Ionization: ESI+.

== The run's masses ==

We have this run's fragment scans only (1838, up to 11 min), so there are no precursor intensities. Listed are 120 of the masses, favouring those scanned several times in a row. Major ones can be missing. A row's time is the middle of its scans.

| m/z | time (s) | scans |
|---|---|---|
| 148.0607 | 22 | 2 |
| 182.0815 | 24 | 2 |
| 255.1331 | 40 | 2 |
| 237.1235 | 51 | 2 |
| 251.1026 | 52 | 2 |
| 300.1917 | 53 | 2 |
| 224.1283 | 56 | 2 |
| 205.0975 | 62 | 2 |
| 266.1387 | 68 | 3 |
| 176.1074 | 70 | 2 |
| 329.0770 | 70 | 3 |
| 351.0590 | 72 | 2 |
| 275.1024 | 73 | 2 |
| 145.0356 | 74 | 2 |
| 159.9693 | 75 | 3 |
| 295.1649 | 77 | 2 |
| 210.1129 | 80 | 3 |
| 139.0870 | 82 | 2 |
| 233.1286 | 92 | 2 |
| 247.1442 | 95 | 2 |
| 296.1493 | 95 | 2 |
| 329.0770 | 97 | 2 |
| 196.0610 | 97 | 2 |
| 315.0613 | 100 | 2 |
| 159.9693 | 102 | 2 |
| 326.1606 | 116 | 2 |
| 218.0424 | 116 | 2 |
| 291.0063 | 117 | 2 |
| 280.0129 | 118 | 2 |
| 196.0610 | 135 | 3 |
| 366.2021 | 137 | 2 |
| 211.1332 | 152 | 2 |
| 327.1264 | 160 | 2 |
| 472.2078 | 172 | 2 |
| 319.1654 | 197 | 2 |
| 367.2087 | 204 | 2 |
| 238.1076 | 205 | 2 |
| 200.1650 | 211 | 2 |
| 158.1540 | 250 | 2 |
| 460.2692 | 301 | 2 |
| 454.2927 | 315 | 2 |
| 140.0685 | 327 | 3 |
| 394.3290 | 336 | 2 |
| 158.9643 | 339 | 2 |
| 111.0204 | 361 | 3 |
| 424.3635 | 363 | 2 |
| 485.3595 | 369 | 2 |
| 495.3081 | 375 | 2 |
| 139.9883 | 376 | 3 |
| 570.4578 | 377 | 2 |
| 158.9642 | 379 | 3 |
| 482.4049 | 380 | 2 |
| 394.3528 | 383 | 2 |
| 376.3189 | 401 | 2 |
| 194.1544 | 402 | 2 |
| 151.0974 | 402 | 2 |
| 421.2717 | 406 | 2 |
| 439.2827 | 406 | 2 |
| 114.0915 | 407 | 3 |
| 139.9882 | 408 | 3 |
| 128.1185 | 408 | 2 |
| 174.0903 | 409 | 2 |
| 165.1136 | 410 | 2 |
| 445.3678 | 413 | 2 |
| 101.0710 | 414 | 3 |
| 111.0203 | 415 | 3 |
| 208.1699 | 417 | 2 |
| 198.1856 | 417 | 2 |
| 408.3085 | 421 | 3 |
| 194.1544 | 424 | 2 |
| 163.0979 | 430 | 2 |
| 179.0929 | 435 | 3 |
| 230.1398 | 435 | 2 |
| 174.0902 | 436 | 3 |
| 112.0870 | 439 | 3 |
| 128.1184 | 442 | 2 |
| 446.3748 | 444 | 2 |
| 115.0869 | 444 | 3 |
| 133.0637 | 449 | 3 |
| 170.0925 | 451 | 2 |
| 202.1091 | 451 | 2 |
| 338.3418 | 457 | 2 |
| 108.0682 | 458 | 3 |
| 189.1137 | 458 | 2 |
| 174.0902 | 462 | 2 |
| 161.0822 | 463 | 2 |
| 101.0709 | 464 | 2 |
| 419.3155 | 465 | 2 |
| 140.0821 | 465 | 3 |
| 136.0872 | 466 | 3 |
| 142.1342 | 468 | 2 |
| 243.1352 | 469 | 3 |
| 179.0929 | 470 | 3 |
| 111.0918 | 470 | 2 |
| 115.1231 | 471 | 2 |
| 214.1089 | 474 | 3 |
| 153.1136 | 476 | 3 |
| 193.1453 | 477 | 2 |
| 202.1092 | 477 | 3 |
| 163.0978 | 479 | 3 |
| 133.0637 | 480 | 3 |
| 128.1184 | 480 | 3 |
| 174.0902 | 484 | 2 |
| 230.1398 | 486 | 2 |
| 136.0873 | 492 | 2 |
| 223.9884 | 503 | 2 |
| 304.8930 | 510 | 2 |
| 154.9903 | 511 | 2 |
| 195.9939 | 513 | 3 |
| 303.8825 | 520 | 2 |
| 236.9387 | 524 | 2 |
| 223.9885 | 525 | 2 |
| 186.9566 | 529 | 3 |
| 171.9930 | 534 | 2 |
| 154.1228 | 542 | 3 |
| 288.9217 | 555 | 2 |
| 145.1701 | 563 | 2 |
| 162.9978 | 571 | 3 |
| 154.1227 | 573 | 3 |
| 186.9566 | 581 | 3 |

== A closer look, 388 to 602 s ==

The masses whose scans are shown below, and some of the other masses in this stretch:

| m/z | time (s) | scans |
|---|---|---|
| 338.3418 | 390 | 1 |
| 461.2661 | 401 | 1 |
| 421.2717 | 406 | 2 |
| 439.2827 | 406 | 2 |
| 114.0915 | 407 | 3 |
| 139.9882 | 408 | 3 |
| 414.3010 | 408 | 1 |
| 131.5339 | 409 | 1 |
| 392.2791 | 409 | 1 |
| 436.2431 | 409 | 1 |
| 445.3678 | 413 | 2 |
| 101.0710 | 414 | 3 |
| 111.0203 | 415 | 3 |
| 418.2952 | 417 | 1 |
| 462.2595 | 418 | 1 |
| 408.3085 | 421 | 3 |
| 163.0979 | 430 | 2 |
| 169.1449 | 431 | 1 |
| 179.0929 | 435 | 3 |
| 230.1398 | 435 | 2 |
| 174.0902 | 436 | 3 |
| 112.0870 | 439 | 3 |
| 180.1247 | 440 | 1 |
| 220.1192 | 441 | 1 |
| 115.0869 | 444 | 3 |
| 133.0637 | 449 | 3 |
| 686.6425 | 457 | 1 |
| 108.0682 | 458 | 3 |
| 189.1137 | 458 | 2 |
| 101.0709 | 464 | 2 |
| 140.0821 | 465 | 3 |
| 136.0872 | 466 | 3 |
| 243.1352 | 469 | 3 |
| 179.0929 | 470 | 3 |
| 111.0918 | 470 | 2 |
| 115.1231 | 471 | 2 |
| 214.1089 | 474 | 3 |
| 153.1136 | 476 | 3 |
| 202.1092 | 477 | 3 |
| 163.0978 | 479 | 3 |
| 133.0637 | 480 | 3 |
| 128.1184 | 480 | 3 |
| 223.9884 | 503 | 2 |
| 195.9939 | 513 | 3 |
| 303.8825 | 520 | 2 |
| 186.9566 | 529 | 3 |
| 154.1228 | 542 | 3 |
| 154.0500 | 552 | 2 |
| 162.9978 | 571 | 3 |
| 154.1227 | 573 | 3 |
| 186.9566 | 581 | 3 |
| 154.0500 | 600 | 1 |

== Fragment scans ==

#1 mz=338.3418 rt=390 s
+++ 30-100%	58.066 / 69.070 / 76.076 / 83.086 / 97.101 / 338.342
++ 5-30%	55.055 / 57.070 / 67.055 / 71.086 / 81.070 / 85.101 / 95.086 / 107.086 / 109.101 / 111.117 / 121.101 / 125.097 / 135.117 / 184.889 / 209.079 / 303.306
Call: Tentatively the lipid FA 22:1 amide (C22H43NO, [M+H]+).
Fragment ions: m/z 55.055 C4H7+ | m/z 57.070 C4H9+ | m/z 58.066 C3H8N+ | m/z 67.055 C5H7+ | m/z 69.070 C5H9+ | m/z 71.086 C5H11+ | m/z 76.076 C3H10NO+ | m/z 81.070 C6H9+ | m/z 83.086 C6H11+ | m/z 85.101 C6H13+ | m/z 95.086 C7H11+ | m/z 97.101 C7H13+ | m/z 107.086 C8H11+ | m/z 109.101 C8H13+ | m/z 111.117 C8H15+ | m/z 121.101 C9H13+ | m/z 125.097 C8H13O+ | m/z 135.117 C10H15+ | m/z 303.306 C22H39+ (loss of H2O + NH3) | m/z 338.342 C22H44NO+ (precursor)

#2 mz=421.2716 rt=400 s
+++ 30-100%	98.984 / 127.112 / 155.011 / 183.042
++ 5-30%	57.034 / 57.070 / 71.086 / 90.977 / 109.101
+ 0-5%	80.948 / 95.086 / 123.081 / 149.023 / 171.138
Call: The ion is C21H42O6P+. Another ion of the same compound would help confirm this.
Fragment ions: m/z 57.034 C3H5O+ | m/z 57.070 C4H9+ | m/z 71.086 C5H11+ | m/z 95.086 C7H11+ | m/z 98.984 H4O4P+ | m/z 109.101 C8H13+ | m/z 127.112 C8H15O+ | m/z 155.011 C3H8O5P+ | m/z 171.138 C10H19O2+ | m/z 183.042 C5H12O5P+

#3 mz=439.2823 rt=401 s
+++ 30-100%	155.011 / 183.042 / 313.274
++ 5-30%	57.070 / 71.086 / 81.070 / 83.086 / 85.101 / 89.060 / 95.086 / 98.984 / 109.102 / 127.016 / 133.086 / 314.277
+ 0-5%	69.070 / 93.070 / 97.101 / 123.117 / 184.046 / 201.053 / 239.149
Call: Ion C21H44O7P+, likely [M+H]+ of C21H43O7P; structure open. Class: Glycerophospholipids.
Ranked candidates for C21H43O7P [M+H]+: CCCCCCCCCCCCCCCC(=O)OCC(O)COP(=O)(O)OCC: 0.48 | CCCCCCCCCCCCCCCC(=O)OCC(O)COP(=O)(OC)OC: 0.10 | not listed: 0.42
Fragment ions: m/z 57.070 C4H9+ | m/z 71.086 C5H11+ | m/z 81.070 C6H9+ | m/z 83.086 C6H11+ | m/z 85.101 C6H13+ | m/z 89.060 C4H9O2+ | m/z 95.086 C7H11+ | m/z 98.984 H4O4P+ | m/z 109.102 C8H13+ | m/z 123.117 C9H15+ | m/z 127.016 C2H8O4P+ | m/z 133.086 C6H13O3+ | m/z 155.011 C3H8O5P+ | m/z 183.042 C5H12O5P+ | m/z 201.053 C5H14O6P+ | m/z 313.274 C19H37O3+

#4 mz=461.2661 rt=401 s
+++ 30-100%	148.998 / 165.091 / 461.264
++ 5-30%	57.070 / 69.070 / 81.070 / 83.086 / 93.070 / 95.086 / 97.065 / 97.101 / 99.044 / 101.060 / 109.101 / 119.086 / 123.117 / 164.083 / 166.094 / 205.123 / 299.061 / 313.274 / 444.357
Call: Comes out with scan 3, and the two masses fit one molecule, C21H43O7P, as [M+H]+ there and [M+Na]+ here. [M+Na]+ of C21H43O7P; a weak lead is CCCCCCCCCCCCCCCC(=O)OCC(O)COP(=O)(O)OCC or something close to it. Class: Glycerophospholipids.
Ranked candidates for C21H43O7P [M+Na]+: CCCCCCCCCCCCCCCC(=O)OCC(O)COP(=O)(O)OCC: 0.38 | CCCCCCCCCCCCCCCC(=O)OCC(O)COP(=O)(OC)OC: 0.23 | not listed: 0.39
Fragment ions: m/z 57.070 C4H9+ | m/z 69.070 C5H9+ | m/z 81.070 C6H9+ | m/z 83.086 C6H11+ | m/z 93.070 C7H9+ | m/z 95.086 C7H11+ | m/z 97.065 C6H9O+ | m/z 97.101 C7H13+ | m/z 99.044 C5H7O2+ | m/z 101.060 C5H9O2+ | m/z 109.101 C8H13+ | m/z 119.086 C9H11+ | m/z 123.117 C9H15+ | m/z 148.998 C2H7NaO4P+ | m/z 164.083 C10H12O2+• | m/z 165.091 C10H13O2+ | m/z 205.123 C13H17O2+ | m/z 313.274 C19H37O3+ | m/z 461.264 C21H43NaO7P+ (precursor)

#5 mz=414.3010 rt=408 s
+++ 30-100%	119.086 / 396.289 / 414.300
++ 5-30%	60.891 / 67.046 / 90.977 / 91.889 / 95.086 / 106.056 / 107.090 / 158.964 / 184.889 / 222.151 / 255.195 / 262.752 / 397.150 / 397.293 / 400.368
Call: Best ion formula, uncertain: C26H40NO3+.
Fragment ions: m/z 95.086 C7H11+ | m/z 119.086 C9H11+ | m/z 255.195 C15H27O3+ | m/z 396.289 C26H38NO2+ (loss of H2O) | m/z 414.300 C26H40NO3+ (precursor)

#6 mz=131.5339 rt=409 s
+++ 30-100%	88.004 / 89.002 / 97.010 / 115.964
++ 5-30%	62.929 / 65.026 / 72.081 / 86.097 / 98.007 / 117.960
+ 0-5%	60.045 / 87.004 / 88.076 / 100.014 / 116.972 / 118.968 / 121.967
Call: Unassigned.

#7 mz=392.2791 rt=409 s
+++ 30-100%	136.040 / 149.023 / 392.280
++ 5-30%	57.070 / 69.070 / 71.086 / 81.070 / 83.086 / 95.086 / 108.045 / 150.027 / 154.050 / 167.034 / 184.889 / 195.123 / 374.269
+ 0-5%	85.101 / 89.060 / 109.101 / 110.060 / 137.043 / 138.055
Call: The ion is C23H38NO4+. Class: Benzene and substituted derivatives.
Fragment ions: m/z 57.070 C4H9+ | m/z 69.070 C5H9+ | m/z 71.086 C5H11+ | m/z 81.070 C6H9+ | m/z 83.086 C6H11+ | m/z 85.101 C6H13+ | m/z 95.086 C7H11+ | m/z 108.045 C6H6NO+ | m/z 109.101 C8H13+ | m/z 110.060 C6H8NO+ | m/z 136.040 C7H6NO2+ | m/z 138.055 C7H8NO2+ | m/z 149.023 C8H5O3+ | m/z 154.050 C7H8NO3+ | m/z 167.034 C8H7O4+ | m/z 374.269 C23H36NO3+ (loss of H2O) | m/z 392.280 C23H38NO4+ (precursor)

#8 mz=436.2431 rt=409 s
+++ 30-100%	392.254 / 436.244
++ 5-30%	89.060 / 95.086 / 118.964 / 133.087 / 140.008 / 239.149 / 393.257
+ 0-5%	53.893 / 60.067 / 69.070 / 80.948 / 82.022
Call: Precursor loses CO2 to 392.254. Fragments with one fitting formula: 133.087 C6H13O3+, 95.086 C7H11+, 89.060 C4H9O2+.

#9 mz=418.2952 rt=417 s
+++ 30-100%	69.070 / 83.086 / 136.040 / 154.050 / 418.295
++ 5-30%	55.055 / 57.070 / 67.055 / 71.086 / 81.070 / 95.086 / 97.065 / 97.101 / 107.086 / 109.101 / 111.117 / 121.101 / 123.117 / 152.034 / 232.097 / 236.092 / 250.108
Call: The ion is C25H40NO4+. Class: Benzene and substituted derivatives.
Fragment ions: m/z 55.055 C4H7+ | m/z 57.070 C4H9+ | m/z 67.055 C5H7+ | m/z 69.070 C5H9+ | m/z 71.086 C5H11+ | m/z 81.070 C6H9+ | m/z 83.086 C6H11+ | m/z 95.086 C7H11+ | m/z 97.065 C6H9O+ | m/z 97.101 C7H13+ | m/z 107.086 C8H11+ | m/z 109.101 C8H13+ | m/z 111.117 C8H15+ | m/z 121.101 C9H13+ | m/z 123.117 C9H15+ | m/z 136.040 C7H6NO2+ | m/z 152.034 C7H6NO3+ | m/z 154.050 C7H8NO3+ | m/z 232.097 C13H14NO3+ | m/z 236.092 C12H14NO4+ | m/z 250.108 C13H16NO4+ | m/z 418.295 C25H40NO4+ (precursor)

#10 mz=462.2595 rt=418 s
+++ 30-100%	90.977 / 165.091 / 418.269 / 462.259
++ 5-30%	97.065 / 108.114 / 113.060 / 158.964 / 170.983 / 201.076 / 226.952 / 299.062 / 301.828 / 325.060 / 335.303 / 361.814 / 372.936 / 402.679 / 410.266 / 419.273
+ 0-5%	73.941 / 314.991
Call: Precursor loses CO2 to 418.269. Fragments with one fitting formula: 113.060 C6H9O2+, 97.065 C6H9O+.

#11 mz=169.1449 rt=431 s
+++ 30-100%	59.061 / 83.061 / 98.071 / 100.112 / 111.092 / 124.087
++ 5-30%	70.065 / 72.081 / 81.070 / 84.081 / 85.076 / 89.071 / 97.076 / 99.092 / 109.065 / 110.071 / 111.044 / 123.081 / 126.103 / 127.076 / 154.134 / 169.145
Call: Ion C8H17N4+, likely [M+H]+ of C8H16N4; structure open.
Fragment ions: m/z 59.061 C2H7N2+ | m/z 70.065 C4H8N+ (loss of C4H9N3) | m/z 72.081 C4H10N+ (loss of C4H7N3) | m/z 81.070 C6H9+ (loss of C2H8N4) | m/z 83.061 C4H7N2+ (loss of C4H10N2) | m/z 84.081 C5H10N+ (loss of C3H7N3) | m/z 85.076 C4H9N2+ (loss of C4H8N2) | m/z 97.076 C5H9N2+ (loss of C3H8N2) | m/z 98.071 C4H8N3+ (loss of C4H9N) | m/z 99.092 C5H11N2+ (loss of C3H6N2) | m/z 100.112 C6H14N+ (loss of C2H3N3) | m/z 110.071 C5H8N3+ (loss of C3H9N) | m/z 111.092 C6H11N2+ (loss of C2H6N2) | m/z 124.087 C6H10N3+ (loss of C2H7N) | m/z 126.103 C6H12N3+ (loss of C2H5N) | m/z 169.145 C8H17N4+ (precursor)

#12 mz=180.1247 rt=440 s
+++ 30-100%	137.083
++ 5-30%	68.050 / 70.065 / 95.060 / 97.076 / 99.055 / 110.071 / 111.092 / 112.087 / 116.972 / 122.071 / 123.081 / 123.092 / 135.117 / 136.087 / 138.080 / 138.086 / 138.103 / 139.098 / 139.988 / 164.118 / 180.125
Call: The ion is C8H14N5+.
Fragment ions: m/z 68.050 C4H6N+ | m/z 70.065 C4H8N+ | m/z 95.060 C5H7N2+ (loss of C3H7N3) | m/z 97.076 C5H9N2+ (loss of C3H5N3) | m/z 110.071 C5H8N3+ (loss of C3H6N2) | m/z 111.092 C6H11N2+ (loss of C2H3N3) | m/z 112.087 C5H10N3+ (loss of C3H4N2) | m/z 122.071 C6H8N3+ (loss of C2H6N2) | m/z 123.092 C7H11N2+ (loss of CH3N3) | m/z 136.087 C7H10N3+ (loss of CH4N2) | m/z 137.083 C6H9N4+ (loss of C2H5N) | m/z 138.103 C7H12N3+ (loss of CH2N2) | m/z 139.098 C6H11N4+ (loss of C2H3N) | m/z 180.125 C8H14N5+ (precursor)

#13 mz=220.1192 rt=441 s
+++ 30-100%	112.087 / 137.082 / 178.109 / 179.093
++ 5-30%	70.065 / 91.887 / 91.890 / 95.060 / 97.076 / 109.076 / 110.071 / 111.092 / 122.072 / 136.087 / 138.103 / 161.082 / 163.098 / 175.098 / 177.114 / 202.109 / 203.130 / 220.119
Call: Best ion formula, uncertain: C10H14N5O+.
Fragment ions: m/z 70.065 C4H8N+ | m/z 95.060 C5H7N2+ | m/z 97.076 C5H9N2+ | m/z 109.076 C6H9N2+ | m/z 110.071 C5H8N3+ | m/z 111.092 C6H11N2+ | m/z 112.087 C5H10N3+ | m/z 122.072 C6H8N3+ (loss of C4H6N2O) | m/z 136.087 C7H10N3+ (loss of C3H4N2O) | m/z 137.082 C6H9N4+ (loss of C4H5NO) | m/z 138.103 C7H12N3+ (loss of C3H2N2O) | m/z 161.082 C8H9N4+ (loss of C2H5NO) | m/z 163.098 C8H11N4+ (loss of C2H3NO) | m/z 175.098 C9H11N4+ (loss of CH3NO) | m/z 178.109 C8H12N5+ (loss of C2H2O) | m/z 179.093 C8H11N4O+ (loss of C2H3N) | m/z 202.109 C10H12N5+ (loss of H2O) | m/z 220.119 C10H14N5O+ (precursor)

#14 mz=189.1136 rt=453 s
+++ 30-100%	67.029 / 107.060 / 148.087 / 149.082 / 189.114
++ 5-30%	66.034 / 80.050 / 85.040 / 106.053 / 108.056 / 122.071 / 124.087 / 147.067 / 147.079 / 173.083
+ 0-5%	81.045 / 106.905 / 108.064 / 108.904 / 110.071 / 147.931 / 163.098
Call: Best ion formula, uncertain: C10H13N4+.
Fragment ions: m/z 66.034 C4H4N+ | m/z 67.029 C3H3N2+ | m/z 80.050 C5H6N+ | m/z 81.045 C4H5N2+ | m/z 107.060 C6H7N2+ (loss of C4H6N2) | m/z 108.056 C5H6N3+ (loss of C5H7N) | m/z 122.071 C6H8N3+ (loss of C4H5N) | m/z 124.087 C6H10N3+ (loss of C4H3N) | m/z 147.067 C7H7N4+ (loss of C3H6) | m/z 148.087 C8H10N3+ (loss of C2H3N) | m/z 149.082 C7H9N4+ (loss of C3H4) | m/z 163.098 C8H11N4+ (loss of C2H2) | m/z 173.083 C9H9N4+ (loss of CH4) | m/z 189.114 C10H13N4+ (precursor)

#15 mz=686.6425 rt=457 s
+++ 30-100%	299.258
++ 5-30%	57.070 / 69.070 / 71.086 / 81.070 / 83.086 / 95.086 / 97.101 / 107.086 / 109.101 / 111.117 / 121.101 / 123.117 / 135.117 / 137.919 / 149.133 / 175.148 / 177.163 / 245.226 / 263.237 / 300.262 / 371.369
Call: Ion C45H84NO3+, likely [M+NH4]+ of C45H80O3; structure open.
Fragment ions: m/z 57.070 C4H9+ | m/z 69.070 C5H9+ | m/z 71.086 C5H11+ | m/z 81.070 C6H9+ | m/z 83.086 C6H11+ | m/z 95.086 C7H11+ | m/z 97.101 C7H13+ | m/z 107.086 C8H11+ | m/z 109.101 C8H13+ | m/z 111.117 C8H15+ | m/z 121.101 C9H13+ | m/z 123.117 C9H15+ | m/z 135.117 C10H15+ | m/z 149.133 C11H17+ | m/z 175.148 C13H19+ | m/z 177.163 C13H21+ | m/z 245.226 C18H29+ | m/z 263.237 C18H31O+ | m/z 299.258 C18H35O3+

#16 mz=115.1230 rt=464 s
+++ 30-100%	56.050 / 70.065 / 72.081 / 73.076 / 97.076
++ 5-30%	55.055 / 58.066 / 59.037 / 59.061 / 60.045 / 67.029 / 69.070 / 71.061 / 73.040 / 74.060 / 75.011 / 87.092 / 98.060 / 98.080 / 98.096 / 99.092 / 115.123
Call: Ion C6H15N2+, likely [M+H]+ of C6H14N2; structure open.
Fragment ions: m/z 55.055 C4H7+ (loss of C2H8N2) | m/z 56.050 C3H6N+ (loss of C3H9N) | m/z 58.066 C3H8N+ (loss of C3H7N) | m/z 59.061 C2H7N2+ (loss of C4H8) | m/z 69.070 C5H9+ (loss of CH6N2) | m/z 70.065 C4H8N+ (loss of C2H7N) | m/z 71.061 C3H7N2+ (loss of C3H8) | m/z 72.081 C4H10N+ (loss of C2H5N) | m/z 73.076 C3H9N2+ (loss of C3H6) | m/z 87.092 C4H11N2+ (loss of C2H4) | m/z 98.096 C6H12N+ (loss of NH3) | m/z 99.092 C5H11N2+ (loss of CH4) | m/z 115.123 C6H15N2+ (precursor)

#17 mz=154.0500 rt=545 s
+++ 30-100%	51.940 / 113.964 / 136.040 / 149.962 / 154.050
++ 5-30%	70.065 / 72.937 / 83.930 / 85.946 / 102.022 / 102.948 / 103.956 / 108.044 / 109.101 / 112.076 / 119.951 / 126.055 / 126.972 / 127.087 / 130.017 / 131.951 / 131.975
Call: Ion C7H8NO3+, likely [M+H]+ of C7H7NO3; structure open.

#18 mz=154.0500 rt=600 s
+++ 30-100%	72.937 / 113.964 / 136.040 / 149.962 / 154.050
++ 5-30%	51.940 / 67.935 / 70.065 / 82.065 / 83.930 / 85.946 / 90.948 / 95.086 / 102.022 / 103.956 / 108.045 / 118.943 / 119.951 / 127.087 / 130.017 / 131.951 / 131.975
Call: Best ion formula, uncertain: C7H8NO3+. The call may need more than this one scan. Some main peaks are unassigned, so the spectrum may be mixed.

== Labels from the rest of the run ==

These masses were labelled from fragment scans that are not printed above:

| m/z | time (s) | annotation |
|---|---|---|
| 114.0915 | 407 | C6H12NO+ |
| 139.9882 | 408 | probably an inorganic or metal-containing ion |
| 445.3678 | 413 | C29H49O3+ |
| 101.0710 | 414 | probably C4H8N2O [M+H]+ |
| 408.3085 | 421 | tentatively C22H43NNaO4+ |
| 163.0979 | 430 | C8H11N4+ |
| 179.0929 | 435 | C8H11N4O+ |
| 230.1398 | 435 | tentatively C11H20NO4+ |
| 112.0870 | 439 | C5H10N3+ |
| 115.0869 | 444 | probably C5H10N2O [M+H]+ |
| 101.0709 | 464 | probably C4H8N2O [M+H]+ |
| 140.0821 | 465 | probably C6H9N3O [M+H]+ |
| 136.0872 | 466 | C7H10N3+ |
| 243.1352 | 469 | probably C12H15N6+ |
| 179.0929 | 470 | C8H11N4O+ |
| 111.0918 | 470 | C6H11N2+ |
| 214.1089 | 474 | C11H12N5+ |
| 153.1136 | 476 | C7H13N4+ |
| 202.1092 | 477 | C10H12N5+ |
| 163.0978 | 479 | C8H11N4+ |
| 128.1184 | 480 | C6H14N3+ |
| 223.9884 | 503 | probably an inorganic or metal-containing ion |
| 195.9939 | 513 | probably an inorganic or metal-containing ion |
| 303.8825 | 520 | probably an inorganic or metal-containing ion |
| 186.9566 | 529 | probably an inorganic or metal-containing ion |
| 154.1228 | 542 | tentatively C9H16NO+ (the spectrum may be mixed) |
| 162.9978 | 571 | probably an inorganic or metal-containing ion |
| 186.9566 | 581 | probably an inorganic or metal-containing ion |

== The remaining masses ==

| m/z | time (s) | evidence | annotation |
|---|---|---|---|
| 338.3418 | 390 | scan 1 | tentatively FA 22:1 amide, C22H43NO [M+H]+, usually a lab contaminant |
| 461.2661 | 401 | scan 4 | tentatively CCCCCCCCCCCCCCCC(=O)OCC(O)COP(=O)(O)OCC or an isomer, C21H43O7P [M+Na]+ |
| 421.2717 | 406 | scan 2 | probably C21H42O6P+ |
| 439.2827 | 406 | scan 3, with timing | probably [M+H]+ of the molecule that gives 461.2661 (tentatively CCCCCCCCCCCCCCCC(=O)OCC(O)COP(=O)(O)OCC or an isomer) |
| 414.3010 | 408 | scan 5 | tentatively C26H40NO3+ |
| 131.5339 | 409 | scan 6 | no label |
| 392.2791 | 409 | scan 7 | C23H38NO4+ |
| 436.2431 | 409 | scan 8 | no label |
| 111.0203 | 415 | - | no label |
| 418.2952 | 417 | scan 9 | C25H40NO4+ |
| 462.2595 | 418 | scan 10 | no label |
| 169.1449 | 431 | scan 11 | probably C8H16N4 [M+H]+ |
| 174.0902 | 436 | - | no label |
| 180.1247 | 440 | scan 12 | C8H14N5+ |
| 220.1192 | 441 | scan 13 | tentatively C10H14N5O+ |
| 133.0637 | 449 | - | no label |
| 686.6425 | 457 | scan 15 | probably C45H80O3 [M+NH4]+ |
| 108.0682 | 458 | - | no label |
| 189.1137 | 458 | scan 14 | tentatively C10H13N4+ |
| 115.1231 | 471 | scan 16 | probably C6H14N2 [M+H]+ |
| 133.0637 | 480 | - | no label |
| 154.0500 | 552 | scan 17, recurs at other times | probably C7H7NO3 [M+H]+ (perhaps background, or a peak's tail) |
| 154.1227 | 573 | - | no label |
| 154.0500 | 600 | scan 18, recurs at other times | tentatively C7H8NO3+ (the spectrum may be mixed) (perhaps background, or a peak's tail) |

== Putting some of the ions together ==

- At 401 s, 2 masses probably come from one molecule, tentatively CCCCCCCCCCCCCCCC(=O)OCC(O)COP(=O)(O)OCC or an isomer (C21H43O7P): 461.2661 [M+Na]+ and 439.2827 [M+H]+.